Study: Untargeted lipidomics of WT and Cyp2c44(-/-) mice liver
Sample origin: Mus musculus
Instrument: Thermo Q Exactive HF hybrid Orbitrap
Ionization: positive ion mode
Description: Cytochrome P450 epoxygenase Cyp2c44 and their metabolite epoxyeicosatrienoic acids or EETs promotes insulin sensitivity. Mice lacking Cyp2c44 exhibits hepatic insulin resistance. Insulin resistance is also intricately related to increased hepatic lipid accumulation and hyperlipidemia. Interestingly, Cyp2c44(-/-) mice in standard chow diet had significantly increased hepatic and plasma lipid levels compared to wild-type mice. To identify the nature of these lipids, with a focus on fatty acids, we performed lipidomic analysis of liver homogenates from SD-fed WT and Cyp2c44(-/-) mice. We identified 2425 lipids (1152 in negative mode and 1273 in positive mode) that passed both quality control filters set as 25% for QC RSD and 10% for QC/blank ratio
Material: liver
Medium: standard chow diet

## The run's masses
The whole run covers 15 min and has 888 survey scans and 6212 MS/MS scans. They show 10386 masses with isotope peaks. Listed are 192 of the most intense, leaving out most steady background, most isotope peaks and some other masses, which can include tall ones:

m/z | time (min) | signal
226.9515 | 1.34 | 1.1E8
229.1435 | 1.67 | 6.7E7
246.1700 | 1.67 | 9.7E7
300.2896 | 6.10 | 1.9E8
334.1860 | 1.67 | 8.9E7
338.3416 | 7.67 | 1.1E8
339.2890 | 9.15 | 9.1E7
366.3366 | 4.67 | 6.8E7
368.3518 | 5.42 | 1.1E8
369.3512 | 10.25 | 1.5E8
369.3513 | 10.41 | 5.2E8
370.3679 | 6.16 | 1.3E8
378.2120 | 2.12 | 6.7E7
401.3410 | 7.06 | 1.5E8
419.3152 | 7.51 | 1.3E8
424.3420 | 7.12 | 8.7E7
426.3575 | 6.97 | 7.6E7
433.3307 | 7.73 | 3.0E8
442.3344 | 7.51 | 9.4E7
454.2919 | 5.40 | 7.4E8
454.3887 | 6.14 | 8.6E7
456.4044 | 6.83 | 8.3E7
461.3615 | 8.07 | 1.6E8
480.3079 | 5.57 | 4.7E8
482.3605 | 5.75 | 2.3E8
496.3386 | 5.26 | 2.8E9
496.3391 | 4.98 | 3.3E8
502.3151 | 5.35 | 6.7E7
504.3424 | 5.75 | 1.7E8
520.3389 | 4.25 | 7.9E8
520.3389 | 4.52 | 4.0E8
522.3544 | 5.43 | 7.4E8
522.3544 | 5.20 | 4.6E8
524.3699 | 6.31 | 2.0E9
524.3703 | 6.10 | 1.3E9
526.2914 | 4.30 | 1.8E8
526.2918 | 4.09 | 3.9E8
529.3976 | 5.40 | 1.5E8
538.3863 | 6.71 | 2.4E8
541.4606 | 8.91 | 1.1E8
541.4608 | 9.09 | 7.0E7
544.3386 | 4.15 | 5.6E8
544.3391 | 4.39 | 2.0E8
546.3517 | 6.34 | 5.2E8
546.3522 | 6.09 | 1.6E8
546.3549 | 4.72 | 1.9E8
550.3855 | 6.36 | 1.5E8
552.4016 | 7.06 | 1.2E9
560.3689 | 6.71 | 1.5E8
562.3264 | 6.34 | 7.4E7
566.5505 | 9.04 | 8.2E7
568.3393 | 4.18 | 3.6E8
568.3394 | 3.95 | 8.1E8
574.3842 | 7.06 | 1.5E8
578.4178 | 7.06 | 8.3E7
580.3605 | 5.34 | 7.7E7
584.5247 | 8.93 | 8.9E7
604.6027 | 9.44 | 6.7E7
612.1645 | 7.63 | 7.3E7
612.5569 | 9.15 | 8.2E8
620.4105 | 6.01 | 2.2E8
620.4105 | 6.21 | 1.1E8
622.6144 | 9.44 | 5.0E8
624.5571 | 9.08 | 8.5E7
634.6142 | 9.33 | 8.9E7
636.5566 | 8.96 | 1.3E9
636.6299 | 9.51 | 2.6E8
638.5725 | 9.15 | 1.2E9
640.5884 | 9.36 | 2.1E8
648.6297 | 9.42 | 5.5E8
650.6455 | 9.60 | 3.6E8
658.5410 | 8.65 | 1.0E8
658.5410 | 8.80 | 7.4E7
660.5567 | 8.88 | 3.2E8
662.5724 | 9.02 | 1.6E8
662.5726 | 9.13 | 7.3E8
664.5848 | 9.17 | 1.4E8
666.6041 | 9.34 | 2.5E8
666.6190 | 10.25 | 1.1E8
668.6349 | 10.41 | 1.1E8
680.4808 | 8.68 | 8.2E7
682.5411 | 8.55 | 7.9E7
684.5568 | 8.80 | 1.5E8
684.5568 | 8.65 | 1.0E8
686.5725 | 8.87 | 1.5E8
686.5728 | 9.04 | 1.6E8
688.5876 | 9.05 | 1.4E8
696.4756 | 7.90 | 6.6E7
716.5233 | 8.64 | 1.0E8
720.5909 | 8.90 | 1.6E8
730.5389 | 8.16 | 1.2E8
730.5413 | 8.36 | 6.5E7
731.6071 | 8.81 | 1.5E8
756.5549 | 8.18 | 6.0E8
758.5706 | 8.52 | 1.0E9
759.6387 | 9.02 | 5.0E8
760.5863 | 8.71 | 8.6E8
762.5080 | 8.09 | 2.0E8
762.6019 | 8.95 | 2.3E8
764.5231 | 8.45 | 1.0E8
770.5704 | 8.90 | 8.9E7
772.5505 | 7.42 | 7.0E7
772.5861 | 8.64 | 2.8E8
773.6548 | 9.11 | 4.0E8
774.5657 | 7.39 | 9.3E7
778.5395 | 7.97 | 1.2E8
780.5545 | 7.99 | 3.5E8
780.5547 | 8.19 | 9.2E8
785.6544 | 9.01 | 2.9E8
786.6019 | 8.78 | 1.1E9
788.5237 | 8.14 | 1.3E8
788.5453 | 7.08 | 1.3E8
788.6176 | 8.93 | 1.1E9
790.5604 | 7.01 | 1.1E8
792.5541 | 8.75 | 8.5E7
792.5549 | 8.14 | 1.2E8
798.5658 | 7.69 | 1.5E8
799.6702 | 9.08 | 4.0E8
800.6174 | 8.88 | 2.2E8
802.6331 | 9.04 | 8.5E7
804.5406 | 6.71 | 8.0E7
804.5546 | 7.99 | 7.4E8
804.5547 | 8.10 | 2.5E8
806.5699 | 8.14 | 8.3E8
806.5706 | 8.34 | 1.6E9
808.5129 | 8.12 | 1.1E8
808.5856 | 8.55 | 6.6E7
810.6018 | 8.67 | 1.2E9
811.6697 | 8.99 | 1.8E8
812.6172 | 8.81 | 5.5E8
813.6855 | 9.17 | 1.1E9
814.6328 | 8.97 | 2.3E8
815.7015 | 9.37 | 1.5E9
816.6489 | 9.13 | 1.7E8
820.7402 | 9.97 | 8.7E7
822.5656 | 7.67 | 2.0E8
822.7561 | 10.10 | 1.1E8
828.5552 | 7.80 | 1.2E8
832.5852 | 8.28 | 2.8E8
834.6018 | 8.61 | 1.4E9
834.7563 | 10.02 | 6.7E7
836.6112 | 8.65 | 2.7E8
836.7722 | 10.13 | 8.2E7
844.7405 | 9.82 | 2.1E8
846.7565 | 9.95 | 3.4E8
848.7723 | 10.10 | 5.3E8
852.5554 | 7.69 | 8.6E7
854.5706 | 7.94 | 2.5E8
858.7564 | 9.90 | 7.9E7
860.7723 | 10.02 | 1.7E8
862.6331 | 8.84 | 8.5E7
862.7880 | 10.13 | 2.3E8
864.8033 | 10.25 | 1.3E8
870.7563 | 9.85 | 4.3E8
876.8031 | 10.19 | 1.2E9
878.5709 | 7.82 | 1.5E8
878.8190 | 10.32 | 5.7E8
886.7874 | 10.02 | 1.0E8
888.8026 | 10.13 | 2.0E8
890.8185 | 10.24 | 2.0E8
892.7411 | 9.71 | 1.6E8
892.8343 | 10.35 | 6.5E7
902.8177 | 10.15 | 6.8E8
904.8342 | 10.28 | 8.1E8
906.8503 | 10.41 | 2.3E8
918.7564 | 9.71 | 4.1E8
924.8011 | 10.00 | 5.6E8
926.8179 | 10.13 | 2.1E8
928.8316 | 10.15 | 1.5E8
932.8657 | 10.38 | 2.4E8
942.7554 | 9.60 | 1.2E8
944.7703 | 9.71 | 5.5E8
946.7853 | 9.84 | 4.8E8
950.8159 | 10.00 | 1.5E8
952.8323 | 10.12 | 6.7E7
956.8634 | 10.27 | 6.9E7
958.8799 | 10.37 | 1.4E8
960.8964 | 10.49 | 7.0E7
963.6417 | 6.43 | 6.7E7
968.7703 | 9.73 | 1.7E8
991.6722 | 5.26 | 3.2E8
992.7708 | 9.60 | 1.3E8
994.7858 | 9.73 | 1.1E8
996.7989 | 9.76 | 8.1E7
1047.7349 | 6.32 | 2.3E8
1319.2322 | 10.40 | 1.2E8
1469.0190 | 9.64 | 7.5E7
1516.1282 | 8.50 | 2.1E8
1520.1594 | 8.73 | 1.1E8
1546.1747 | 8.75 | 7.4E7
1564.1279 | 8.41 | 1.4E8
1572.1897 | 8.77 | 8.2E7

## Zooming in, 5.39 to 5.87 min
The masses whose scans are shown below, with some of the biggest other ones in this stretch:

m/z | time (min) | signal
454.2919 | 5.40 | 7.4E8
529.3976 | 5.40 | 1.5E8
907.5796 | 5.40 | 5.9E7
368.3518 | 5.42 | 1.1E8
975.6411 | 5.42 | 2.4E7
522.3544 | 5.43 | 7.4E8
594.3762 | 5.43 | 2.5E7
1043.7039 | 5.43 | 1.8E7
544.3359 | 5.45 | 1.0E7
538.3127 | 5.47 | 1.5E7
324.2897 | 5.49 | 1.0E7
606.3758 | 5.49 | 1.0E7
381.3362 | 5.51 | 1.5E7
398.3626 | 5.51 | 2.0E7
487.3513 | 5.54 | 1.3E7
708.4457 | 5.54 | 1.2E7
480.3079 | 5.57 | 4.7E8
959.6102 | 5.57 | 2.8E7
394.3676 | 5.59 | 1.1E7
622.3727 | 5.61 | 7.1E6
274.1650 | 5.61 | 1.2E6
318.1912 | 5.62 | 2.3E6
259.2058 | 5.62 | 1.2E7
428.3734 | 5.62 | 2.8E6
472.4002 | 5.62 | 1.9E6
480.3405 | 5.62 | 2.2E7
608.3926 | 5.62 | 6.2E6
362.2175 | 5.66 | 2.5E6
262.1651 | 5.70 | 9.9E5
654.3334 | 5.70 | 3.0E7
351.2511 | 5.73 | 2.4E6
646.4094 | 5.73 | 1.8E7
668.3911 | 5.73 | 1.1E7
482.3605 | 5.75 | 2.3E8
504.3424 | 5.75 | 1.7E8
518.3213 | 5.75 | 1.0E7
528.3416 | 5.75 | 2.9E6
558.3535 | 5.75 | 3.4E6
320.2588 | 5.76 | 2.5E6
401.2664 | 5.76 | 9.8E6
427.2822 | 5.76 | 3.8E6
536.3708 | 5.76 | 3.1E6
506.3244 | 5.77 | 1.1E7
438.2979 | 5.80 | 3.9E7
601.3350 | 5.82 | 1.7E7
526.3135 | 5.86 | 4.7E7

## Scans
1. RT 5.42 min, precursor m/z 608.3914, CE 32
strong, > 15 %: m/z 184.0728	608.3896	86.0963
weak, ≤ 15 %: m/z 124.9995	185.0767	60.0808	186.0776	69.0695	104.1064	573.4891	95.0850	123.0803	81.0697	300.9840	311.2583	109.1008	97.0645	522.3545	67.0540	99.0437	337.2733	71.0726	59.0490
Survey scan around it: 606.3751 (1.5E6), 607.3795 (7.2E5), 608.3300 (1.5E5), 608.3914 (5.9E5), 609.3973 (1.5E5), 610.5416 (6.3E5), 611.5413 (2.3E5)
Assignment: Likely formula C30H58NO9P ([M+H]+, ion C30H59NO9P+). (p = 0.94). Class: Glycerophospholipids.
Peaks: 608.3896: C30H59NO9P+ (precursor); 184.0728: C5H15NO4P+; 124.9995: C2H6O4P+; 86.0963: C5H12N+

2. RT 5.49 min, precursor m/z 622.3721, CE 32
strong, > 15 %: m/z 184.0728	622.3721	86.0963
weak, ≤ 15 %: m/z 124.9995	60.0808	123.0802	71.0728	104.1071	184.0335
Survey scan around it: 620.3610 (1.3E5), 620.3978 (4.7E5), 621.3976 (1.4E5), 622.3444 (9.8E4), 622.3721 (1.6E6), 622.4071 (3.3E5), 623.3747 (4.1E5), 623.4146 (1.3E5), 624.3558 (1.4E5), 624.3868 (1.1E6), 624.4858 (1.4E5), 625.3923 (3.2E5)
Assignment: Ion formula C30H57NO10P+; adduct and structure open. (p = 0.97).
Peaks: 622.3721: C30H57NO10P+ (precursor); 184.0728: C5H15NO4P+; 124.9995: C2H6O4P+; 86.0963: C5H12N+; 60.0808: C3H10N+

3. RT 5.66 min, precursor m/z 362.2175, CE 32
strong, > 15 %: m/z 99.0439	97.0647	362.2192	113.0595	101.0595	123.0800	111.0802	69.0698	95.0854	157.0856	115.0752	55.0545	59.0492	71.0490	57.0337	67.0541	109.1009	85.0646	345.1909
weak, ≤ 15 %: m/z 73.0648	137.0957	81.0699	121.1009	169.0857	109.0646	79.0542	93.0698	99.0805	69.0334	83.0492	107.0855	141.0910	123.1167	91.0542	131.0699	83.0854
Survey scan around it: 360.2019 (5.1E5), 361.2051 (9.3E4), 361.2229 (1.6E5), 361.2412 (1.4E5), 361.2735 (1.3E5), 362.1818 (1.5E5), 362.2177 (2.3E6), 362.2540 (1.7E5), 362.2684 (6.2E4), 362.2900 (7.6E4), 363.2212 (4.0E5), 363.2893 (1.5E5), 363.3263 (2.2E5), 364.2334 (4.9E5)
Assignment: Tentative composition C17H32NO7+. (p = 0.55).
Peaks: 362.2192: C17H32NO7+ (precursor); 345.1909: C17H29O7+; 169.0857: C9H13O3+; 157.0856: C8H13O3+; 141.0910: C8H13O2+; 137.0957: C9H13O+; 131.0699: C6H11O3+; 115.0752: C6H11O2+; 113.0595: C6H9O2+; 111.0802: C7H11O+; 109.1009: C8H13+; 109.0646: C7H9O+; 107.0855: C8H11+; 101.0595: C5H9O2+; 99.0805: C6H11O+; 99.0439: C5H7O2+; 97.0647: C6H9O+; 95.0854: C7H11+; 93.0698: C7H9+; 91.0542: C7H7+; 85.0646: C5H9O+; 83.0854: C6H11+; 83.0492: C5H7O+; 81.0699: C6H9+; 79.0542: C6H7+; 73.0648: C4H9O+; 71.0490: C4H7O+; 69.0698: C5H9+; 69.0334: C4H5O+; 67.0541: C5H7+; 59.0492: C3H7O+; 57.0337: C3H5O+; 55.0545: C4H7+
Possible structures for C17H28O7 [M+NH4]+ (probability): Monic acid A, CC(=CC(=O)O)CC1OCC(CC2OC2C(C)C(C)O)C(O)C1O (0.22); other (0.78)

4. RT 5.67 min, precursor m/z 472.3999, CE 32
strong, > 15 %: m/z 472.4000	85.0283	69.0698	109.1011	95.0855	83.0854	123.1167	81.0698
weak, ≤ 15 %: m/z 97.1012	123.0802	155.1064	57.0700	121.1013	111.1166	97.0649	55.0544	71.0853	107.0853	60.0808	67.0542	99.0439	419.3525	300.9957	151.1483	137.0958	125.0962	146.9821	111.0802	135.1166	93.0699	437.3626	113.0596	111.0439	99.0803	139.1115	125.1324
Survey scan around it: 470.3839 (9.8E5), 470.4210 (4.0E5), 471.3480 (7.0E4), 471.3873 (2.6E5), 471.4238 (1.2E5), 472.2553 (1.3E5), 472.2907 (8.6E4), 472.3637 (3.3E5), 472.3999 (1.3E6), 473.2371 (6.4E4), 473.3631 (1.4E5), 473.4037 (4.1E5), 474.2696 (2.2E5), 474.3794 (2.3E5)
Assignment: Level 3: CAR 20:0;O | C27H53NO5 | [M+H]+.
Peaks: 472.4000: C27H54NO5+ (precursor); 437.3626: C27H49O4+; 419.3525: C27H47O3+; 155.1064: C9H15O2+; 151.1483: C11H19+; 139.1115: C9H15O+; 137.0958: C9H13O+; 135.1166: C10H15+; 125.1324: C9H17+; 125.0962: C8H13O+; 113.0596: C6H9O2+; 111.1166: C8H15+; 111.0802: C7H11O+; 111.0439: C6H7O2+; 109.1011: C8H13+; 107.0853: C8H11+; 99.0803: C6H11O+; 99.0439: C5H7O2+; 97.1012: C7H13+; 97.0649: C6H9O+; 95.0855: C7H11+; 93.0699: C7H9+; 85.0283: C4H5O2+; 83.0854: C6H11+; 81.0698: C6H9+; 71.0853: C5H11+; 69.0698: C5H9+; 67.0542: C5H7+; 60.0808: C3H10N+; 57.0700: C4H9+; 55.0544: C4H7+

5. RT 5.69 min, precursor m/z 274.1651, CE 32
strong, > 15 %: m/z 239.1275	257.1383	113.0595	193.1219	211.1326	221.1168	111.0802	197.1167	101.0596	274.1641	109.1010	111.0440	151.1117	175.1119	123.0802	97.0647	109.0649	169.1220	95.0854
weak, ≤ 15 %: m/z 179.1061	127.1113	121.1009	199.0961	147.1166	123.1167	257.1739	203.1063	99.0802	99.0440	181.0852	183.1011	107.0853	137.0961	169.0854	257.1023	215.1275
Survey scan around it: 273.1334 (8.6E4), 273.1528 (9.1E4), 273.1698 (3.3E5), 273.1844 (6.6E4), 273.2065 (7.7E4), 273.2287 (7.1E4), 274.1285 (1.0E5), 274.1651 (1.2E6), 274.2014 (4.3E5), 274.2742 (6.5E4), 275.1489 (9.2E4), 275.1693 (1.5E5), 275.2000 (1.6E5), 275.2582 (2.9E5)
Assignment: Ion formula C13H24NO5+; adduct and structure open. (p = 1.00).
Peaks: 274.1641: C13H24NO5+ (precursor); 257.1383: C13H21O5+; 239.1275: C13H19O4+; 221.1168: C13H17O3+; 215.1275: C11H19O4+; 211.1326: C12H19O3+; 203.1063: C13H15O2+; 199.0961: C10H15O4+; 197.1167: C11H17O3+; 193.1219: C12H17O2+; 183.1011: C10H15O3+; 181.0852: C10H13O3+; 179.1061: C11H15O2+; 175.1119: C12H15O+; 169.1220: C10H17O2+; 169.0854: C9H13O3+; 151.1117: C10H15O+; 147.1166: C11H15+; 137.0961: C9H13O+; 127.1113: C8H15O+; 113.0595: C6H9O2+; 111.0802: C7H11O+; 111.0440: C6H7O2+; 109.1010: C8H13+; 109.0649: C7H9O+; 107.0853: C8H11+; 101.0596: C5H9O2+; 99.0802: C6H11O+; 99.0440: C5H7O2+; 97.0647: C6H9O+; 95.0854: C7H11+

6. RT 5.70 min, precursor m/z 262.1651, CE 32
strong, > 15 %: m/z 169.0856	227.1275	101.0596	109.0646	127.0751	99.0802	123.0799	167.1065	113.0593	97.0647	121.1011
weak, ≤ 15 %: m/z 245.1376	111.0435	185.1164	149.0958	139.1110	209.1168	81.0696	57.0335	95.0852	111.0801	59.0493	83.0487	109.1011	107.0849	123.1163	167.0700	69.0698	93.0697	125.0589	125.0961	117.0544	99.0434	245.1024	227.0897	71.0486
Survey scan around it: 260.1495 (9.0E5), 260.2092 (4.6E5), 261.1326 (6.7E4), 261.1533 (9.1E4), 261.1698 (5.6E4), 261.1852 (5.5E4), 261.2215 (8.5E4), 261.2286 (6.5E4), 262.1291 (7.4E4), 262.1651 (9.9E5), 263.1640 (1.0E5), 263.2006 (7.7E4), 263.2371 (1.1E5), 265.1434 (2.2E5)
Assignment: Ion formula C12H24NO5+; adduct and structure open. (p = 1.00).
Peaks: 245.1376: C12H21O5+; 227.1275: C12H19O4+; 209.1168: C12H17O3+; 185.1164: C10H17O3+; 169.0856: C9H13O3+; 167.1065: C10H15O2+; 167.0700: C9H11O3+; 149.0958: C10H13O+; 139.1110: C9H15O+; 127.0751: C7H11O2+; 125.0961: C8H13O+; 125.0589: C7H9O2+; 117.0544: C5H9O3+; 113.0593: C6H9O2+; 111.0801: C7H11O+; 111.0435: C6H7O2+; 109.1011: C8H13+; 109.0646: C7H9O+; 107.0849: C8H11+; 101.0596: C5H9O2+; 99.0802: C6H11O+; 99.0434: C5H7O2+; 97.0647: C6H9O+; 95.0852: C7H11+; 93.0697: C7H9+; 83.0487: C5H7O+; 81.0696: C6H9+; 69.0698: C5H9+; 59.0493: C3H7O+; 57.0335: C3H5O+

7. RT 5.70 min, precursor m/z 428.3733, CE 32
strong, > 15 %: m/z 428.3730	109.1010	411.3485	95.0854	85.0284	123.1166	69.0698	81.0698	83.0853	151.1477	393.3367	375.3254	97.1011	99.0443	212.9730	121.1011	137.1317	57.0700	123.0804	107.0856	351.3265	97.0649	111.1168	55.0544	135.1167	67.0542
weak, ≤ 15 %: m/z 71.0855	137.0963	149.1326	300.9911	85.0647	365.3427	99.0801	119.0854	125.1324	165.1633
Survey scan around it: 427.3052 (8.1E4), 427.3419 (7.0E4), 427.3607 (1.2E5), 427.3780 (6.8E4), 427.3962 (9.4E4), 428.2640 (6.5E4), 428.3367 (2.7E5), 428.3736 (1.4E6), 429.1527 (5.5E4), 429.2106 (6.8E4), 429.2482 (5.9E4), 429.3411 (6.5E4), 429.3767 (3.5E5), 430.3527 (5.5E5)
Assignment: Tentative composition C25H50NO4+. (p = 0.80).
Peaks: 428.3730: C25H50NO4+ (precursor); 411.3485: C25H47O4+; 393.3367: C25H45O3+; 375.3254: C25H43O2+; 365.3427: C24H45O2+; 351.3265: C23H43O2+; 165.1633: C12H21+; 151.1477: C11H19+; 149.1326: C11H17+; 137.1317: C10H17+; 137.0963: C9H13O+; 135.1167: C10H15+; 125.1324: C9H17+; 119.0854: C9H11+; 111.1168: C8H15+; 109.1010: C8H13+; 107.0856: C8H11+; 99.0801: C6H11O+; 99.0443: C5H7O2+; 97.1011: C7H13+; 97.0649: C6H9O+; 95.0854: C7H11+; 85.0647: C5H9O+; 85.0284: C4H5O2+; 83.0853: C6H11+; 81.0698: C6H9+; 71.0855: C5H11+; 69.0698: C5H9+; 67.0542: C5H7+; 57.0700: C4H9+; 55.0544: C4H7+

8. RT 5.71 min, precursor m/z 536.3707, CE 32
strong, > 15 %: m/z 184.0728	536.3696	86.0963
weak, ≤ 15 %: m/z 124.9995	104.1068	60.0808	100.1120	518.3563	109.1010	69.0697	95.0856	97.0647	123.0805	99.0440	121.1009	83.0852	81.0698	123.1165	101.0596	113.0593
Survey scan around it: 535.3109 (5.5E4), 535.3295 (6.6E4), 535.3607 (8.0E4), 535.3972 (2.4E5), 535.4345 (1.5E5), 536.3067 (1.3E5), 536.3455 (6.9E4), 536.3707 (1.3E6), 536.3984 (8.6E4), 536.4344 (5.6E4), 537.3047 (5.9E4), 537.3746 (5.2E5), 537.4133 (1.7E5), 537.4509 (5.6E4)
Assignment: lysophosphatidylcholine; LPC 19:1; C27H54NO7P; [M+H]+.
Peaks: 536.3696: C27H55NO7P+ (precursor); 184.0728: C5H15NO4P+; 124.9995: C2H6O4P+; 104.1068: C5H14NO+; 86.0963: C5H12N+; 60.0808: C3H10N+

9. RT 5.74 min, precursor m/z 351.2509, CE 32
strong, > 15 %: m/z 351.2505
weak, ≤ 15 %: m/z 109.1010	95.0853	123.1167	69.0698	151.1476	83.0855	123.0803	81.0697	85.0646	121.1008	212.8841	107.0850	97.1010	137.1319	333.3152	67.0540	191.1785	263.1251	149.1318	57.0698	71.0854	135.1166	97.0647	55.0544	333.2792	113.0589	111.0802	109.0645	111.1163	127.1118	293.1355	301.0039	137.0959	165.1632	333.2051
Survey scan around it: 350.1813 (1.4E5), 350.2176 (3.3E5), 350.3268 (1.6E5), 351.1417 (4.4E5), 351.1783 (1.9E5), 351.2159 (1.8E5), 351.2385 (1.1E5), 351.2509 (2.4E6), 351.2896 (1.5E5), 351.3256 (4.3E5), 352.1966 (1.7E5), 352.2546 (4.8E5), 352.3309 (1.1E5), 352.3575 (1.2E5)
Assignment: Tentative composition C21H35O4+. Possibly formed in the source. (p = 0.82).
Peaks: 351.2505: C21H35O4+ (precursor); 191.1785: C14H23+; 165.1632: C12H21+; 151.1476: C11H19+; 149.1318: C11H17+; 137.1319: C10H17+; 137.0959: C9H13O+; 135.1166: C10H15+; 127.1118: C8H15O+; 113.0589: C6H9O2+; 111.1163: C8H15+; 111.0802: C7H11O+; 109.1010: C8H13+; 109.0645: C7H9O+; 107.0850: C8H11+; 97.1010: C7H13+; 97.0647: C6H9O+; 95.0853: C7H11+; 85.0646: C5H9O+; 83.0855: C6H11+; 81.0697: C6H9+; 71.0854: C5H11+; 69.0698: C5H9+; 67.0540: C5H7+; 57.0698: C4H9+; 55.0544: C4H7+

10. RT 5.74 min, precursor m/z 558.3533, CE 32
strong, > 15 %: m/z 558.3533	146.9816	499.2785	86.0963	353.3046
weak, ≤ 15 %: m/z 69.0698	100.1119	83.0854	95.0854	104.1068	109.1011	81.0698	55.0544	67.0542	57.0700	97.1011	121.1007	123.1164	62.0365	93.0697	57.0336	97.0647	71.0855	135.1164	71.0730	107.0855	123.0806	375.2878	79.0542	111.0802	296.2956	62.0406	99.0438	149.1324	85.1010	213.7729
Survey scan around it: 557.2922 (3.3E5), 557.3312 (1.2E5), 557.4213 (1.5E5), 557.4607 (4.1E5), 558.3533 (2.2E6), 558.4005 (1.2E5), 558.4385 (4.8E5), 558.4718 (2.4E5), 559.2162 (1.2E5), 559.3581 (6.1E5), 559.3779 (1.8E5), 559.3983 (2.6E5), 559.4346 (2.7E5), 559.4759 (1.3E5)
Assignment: Comes out with scan 8, and the two masses fit one molecule, C27H54NO7P, as [M+H]+ there and [M+Na]+ here. That would make the ion C27H54NNaO7P+.
Peaks: 558.3533: C27H54NNaO7P+ (precursor); 499.2785: C24H45NaO7P+; 353.3046: C22H41O3+; 146.9816: C2H5NaO4P+; 135.1164: C10H15+; 109.1011: C8H13+; 107.0855: C8H11+; 104.1068: C5H14NO+; 100.1119: C6H14N+; 97.1011: C7H13+; 97.0647: C6H9O+; 95.0854: C7H11+; 93.0697: C7H9+; 86.0963: C5H12N+; 83.0854: C6H11+; 81.0698: C6H9+; 71.0855: C5H11+; 69.0698: C5H9+; 67.0542: C5H7+; 57.0700: C4H9+; 57.0336: C3H5O+; 55.0544: C4H7+

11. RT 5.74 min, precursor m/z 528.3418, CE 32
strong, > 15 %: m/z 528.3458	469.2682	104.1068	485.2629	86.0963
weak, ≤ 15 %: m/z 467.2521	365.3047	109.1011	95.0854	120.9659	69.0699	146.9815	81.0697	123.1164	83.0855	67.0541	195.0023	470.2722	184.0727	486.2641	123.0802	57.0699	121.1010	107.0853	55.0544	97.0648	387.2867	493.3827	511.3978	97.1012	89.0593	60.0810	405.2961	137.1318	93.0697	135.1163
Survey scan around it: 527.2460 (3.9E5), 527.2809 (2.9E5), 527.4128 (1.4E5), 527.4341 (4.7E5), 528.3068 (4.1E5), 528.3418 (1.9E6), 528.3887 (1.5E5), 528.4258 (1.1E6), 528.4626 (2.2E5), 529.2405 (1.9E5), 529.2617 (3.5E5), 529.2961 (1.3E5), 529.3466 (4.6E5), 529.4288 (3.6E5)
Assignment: Likely the lipid LPC O-18:2 (C26H52NO6P, [M+Na]+). (p = 0.78) The spectrum may be mixed.
Peaks: 528.3458: C26H52NNaO6P+ (precursor); 469.2682: C23H43NaO6P+; 365.3047: C23H41O3+; 195.0023: C3H9NaO6P+; 146.9815: C2H5NaO4P+; 109.1011: C8H13+; 104.1068: C5H14NO+; 95.0854: C7H11+; 86.0963: C5H12N+; 83.0855: C6H11+; 81.0697: C6H9+; 69.0699: C5H9+; 67.0541: C5H7+

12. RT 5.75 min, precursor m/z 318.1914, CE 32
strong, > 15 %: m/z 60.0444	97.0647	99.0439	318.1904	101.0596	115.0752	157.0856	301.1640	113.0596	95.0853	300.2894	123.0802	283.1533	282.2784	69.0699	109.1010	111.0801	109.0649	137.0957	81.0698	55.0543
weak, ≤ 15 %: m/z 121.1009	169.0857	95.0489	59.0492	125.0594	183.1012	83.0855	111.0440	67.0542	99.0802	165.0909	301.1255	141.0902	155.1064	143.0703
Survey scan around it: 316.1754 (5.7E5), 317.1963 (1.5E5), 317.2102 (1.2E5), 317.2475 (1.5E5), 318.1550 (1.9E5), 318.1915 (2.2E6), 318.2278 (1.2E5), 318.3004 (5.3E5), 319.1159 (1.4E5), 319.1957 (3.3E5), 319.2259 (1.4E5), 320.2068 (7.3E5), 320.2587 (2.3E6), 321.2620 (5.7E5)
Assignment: Ion formula C15H28NO6+; adduct and structure open. (p = 0.98).
Peaks: 318.1904: C15H28NO6+ (precursor); 301.1640: C15H25O6+; 283.1533: C15H23O5+; 183.1012: C10H15O3+; 169.0857: C9H13O3+; 165.0909: C10H13O2+; 157.0856: C8H13O3+; 155.1064: C9H15O2+; 143.0703: C7H11O3+; 141.0902: C8H13O2+; 137.0957: C9H13O+; 125.0594: C7H9O2+; 115.0752: C6H11O2+; 113.0596: C6H9O2+; 111.0801: C7H11O+; 111.0440: C6H7O2+; 109.1010: C8H13+; 109.0649: C7H9O+; 101.0596: C5H9O2+; 99.0802: C6H11O+; 99.0439: C5H7O2+; 97.0647: C6H9O+; 95.0853: C7H11+; 95.0489: C6H7O+; 83.0855: C6H11+; 81.0698: C6H9+; 69.0699: C5H9+; 67.0542: C5H7+; 59.0492: C3H7O+; 55.0543: C4H7+

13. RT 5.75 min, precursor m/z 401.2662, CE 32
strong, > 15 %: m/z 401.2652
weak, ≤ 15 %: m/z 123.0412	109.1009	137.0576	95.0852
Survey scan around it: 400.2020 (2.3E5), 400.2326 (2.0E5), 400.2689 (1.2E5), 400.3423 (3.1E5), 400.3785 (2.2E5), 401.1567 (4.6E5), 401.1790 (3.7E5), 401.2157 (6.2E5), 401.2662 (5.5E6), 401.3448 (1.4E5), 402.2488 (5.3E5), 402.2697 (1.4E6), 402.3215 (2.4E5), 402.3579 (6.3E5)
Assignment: Tentative composition C23H38NaO4+. (p = 0.50).
Peaks: 401.2652: C23H38NaO4+ (precursor); 137.0576: C6H10NaO2+; 123.0412: C5H8NaO2+; 109.1009: C8H13+; 95.0852: C7H11+

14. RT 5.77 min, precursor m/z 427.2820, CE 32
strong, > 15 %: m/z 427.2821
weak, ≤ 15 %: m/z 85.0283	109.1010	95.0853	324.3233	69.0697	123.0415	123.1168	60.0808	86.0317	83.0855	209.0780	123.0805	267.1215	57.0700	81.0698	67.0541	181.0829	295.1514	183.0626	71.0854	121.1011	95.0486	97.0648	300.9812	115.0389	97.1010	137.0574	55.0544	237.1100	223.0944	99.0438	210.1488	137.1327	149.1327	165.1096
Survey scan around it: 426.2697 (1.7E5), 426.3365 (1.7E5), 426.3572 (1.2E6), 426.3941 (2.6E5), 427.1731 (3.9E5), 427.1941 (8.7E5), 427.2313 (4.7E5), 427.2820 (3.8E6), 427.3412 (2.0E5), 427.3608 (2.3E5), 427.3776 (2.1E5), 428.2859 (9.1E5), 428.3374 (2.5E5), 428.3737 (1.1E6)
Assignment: Likely formula C25H40O4 ([M+Na]+, ion C25H40NaO4+). This ion alone may not settle the call. (p = 0.83).
Peaks: 427.2821: C25H40NaO4+ (precursor); 237.1100: C11H18NaO4+; 223.0944: C10H16NaO4+; 209.0780: C9H14NaO4+; 183.0626: C7H12NaO4+; 181.0829: C8H14NaO3+; 149.1327: C11H17+; 137.1327: C10H17+; 137.0574: C6H10NaO2+; 123.0415: C5H8NaO2+; 115.0389: C5H7O3+; 109.1010: C8H13+; 99.0438: C5H7O2+; 97.1010: C7H13+; 97.0648: C6H9O+; 95.0853: C7H11+; 95.0486: C6H7O+; 85.0283: C4H5O2+; 83.0855: C6H11+; 81.0698: C6H9+; 71.0854: C5H11+; 69.0697: C5H9+; 67.0541: C5H7+; 57.0700: C4H9+; 55.0544: C4H7+

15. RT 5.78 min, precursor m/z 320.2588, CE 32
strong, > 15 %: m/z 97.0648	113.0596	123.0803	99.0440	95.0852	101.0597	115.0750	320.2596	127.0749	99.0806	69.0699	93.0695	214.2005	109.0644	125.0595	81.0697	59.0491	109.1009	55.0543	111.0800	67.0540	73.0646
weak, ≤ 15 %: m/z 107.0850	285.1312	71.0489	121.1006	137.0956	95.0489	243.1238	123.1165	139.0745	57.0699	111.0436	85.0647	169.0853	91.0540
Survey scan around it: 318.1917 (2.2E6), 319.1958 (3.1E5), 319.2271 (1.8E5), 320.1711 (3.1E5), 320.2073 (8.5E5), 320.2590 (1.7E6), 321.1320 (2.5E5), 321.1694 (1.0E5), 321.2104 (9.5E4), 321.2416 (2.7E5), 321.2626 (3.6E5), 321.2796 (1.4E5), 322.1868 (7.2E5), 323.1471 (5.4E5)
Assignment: Likely formula C20H30O2 ([M+NH4]+, ion C20H34NO2+). (p = 0.78).
Peaks: 320.2596: C20H34NO2+ (precursor); 139.0745: C8H11O2+; 137.0956: C9H13O+; 127.0749: C7H11O2+; 125.0595: C7H9O2+; 115.0750: C6H11O2+; 113.0596: C6H9O2+; 111.0800: C7H11O+; 111.0436: C6H7O2+; 109.1009: C8H13+; 109.0644: C7H9O+; 107.0850: C8H11+; 101.0597: C5H9O2+; 99.0806: C6H11O+; 99.0440: C5H7O2+; 97.0648: C6H9O+; 95.0852: C7H11+; 95.0489: C6H7O+; 93.0695: C7H9+; 91.0540: C7H7+; 85.0647: C5H9O+; 81.0697: C6H9+; 73.0646: C4H9O+; 71.0489: C4H7O+; 69.0699: C5H9+; 67.0540: C5H7+; 59.0491: C3H7O+; 57.0699: C4H9+; 55.0543: C4H7+

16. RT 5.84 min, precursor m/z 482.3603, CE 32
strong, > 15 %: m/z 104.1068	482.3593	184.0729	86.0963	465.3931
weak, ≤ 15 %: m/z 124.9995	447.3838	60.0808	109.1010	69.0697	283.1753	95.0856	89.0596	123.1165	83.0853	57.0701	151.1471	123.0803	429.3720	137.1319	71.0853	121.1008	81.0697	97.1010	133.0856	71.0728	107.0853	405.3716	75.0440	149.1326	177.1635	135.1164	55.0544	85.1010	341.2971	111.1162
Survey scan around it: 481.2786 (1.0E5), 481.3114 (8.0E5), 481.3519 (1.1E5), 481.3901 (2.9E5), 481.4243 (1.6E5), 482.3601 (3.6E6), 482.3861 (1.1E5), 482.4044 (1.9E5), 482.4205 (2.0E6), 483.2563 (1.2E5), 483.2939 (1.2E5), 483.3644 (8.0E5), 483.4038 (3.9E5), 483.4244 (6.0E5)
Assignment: [M+H]+ of C24H52NO6P. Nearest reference: LPC O-16:0; the fit is partial.
Peaks: 482.3593: C24H53NO6P+ (precursor); 184.0729: C5H15NO4P+; 124.9995: C2H6O4P+; 104.1068: C5H14NO+; 86.0963: C5H12N+; 85.1010: C6H13+; 75.0440: C3H7O2+; 71.0853: C5H11+; 60.0808: C3H10N+; 57.0701: C4H9+

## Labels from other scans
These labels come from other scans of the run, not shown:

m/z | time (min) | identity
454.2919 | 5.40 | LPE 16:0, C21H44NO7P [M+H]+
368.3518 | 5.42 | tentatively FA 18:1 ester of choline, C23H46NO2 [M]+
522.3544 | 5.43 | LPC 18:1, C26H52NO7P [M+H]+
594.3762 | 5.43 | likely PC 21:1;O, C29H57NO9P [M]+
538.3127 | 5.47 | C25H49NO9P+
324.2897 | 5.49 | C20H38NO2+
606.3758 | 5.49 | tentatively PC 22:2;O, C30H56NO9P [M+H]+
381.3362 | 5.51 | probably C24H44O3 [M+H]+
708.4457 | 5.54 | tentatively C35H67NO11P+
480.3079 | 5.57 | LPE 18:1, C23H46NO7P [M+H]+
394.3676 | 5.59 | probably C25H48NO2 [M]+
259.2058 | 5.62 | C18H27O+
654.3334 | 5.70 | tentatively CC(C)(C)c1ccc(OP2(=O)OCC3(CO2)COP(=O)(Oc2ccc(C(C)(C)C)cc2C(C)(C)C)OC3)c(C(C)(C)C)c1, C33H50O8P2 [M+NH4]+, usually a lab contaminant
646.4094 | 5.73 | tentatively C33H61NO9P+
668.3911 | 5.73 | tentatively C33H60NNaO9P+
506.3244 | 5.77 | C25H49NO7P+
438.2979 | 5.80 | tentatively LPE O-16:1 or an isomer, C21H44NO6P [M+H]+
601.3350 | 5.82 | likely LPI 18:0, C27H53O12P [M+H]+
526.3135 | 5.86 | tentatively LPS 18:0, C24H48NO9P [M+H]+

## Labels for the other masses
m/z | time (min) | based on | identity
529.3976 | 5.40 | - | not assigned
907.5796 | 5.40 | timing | probably [2M+H]+ of the molecule that gives 454.2919 (LPE 16:0)
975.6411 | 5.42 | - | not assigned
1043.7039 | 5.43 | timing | probably [2M+H]+ of the molecule that gives 522.3544 (LPC 18:1)
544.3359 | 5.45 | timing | probably [M+Na]+ of the molecule that gives 522.3544 (LPC 18:1)
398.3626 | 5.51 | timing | probably [M+NH4]+ of the molecule that gives 381.3362 (C24H44O3)
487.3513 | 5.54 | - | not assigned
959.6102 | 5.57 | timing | probably [2M+H]+ of the molecule that gives 480.3079 (LPE 18:1)
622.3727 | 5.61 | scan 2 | C30H57NO10P+
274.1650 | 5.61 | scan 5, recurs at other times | C13H24NO5+ (perhaps background, or a peak's tail)
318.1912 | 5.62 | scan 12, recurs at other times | C15H28NO6+ (perhaps background, or a peak's tail)
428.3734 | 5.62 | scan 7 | tentatively C25H50NO4+
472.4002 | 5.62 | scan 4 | CAR 20:0;O, C27H53NO5 [M+H]+
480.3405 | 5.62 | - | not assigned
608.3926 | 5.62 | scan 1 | probably C30H58NO9P [M+H]+
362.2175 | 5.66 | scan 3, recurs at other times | tentatively C17H32NO7+ (perhaps background, or a peak's tail)
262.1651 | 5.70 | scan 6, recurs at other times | C12H24NO5+ (perhaps background, or a peak's tail)
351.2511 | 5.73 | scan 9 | tentatively C21H35O4+
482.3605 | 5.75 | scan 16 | tentatively LPC O-16:0 or an isomer, C24H52NO6P [M+H]+
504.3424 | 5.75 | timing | probably [M+Na]+ of the molecule that gives 482.3605 (tentatively LPC O-16:0 or an isomer)
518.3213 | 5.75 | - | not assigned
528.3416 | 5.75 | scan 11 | likely LPC O-18:2, C26H52NO6P [M+Na]+ (the spectrum may be mixed)
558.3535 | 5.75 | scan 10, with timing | probably [M+Na]+ of the molecule that gives 536.3708 (LPC 19:1)
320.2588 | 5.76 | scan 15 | probably C20H30O2 [M+NH4]+
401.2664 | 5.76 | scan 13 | tentatively C23H38NaO4+
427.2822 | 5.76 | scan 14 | probably C25H40O4 [M+Na]+
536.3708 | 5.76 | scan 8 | LPC 19:1, C27H54NO7P [M+H]+

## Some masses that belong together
- At 5.40 min, 2 masses probably come from one molecule, LPE 16:0 (C21H44NO7P): 454.2919 [M+H]+ and 907.5796 [2M+H]+.
- At 5.43 min, 3 masses probably come from one molecule, LPC 18:1 (C26H52NO7P): 522.3544 [M+H]+, 544.3359 [M+Na]+ and 1043.7039 [2M+H]+.
- At 5.51 min, 2 masses probably come from one molecule, C24H44O3: 381.3362 [M+H]+ and 398.3626 [M+NH4]+.
- At 5.57 min, 2 masses probably come from one molecule, LPE 18:1 (C23H46NO7P): 480.3079 [M+H]+ and 959.6102 [2M+H]+.
- At 5.75 min, 2 masses probably come from one molecule, tentatively LPC O-16:0 or an isomer (C24H52NO6P): 482.3605 [M+H]+ and 504.3424 [M+Na]+.
- At 5.76 min, 2 masses probably come from one molecule, LPC 19:1 (C27H54NO7P): 536.3708 [M+H]+ and 558.3535 [M+Na]+.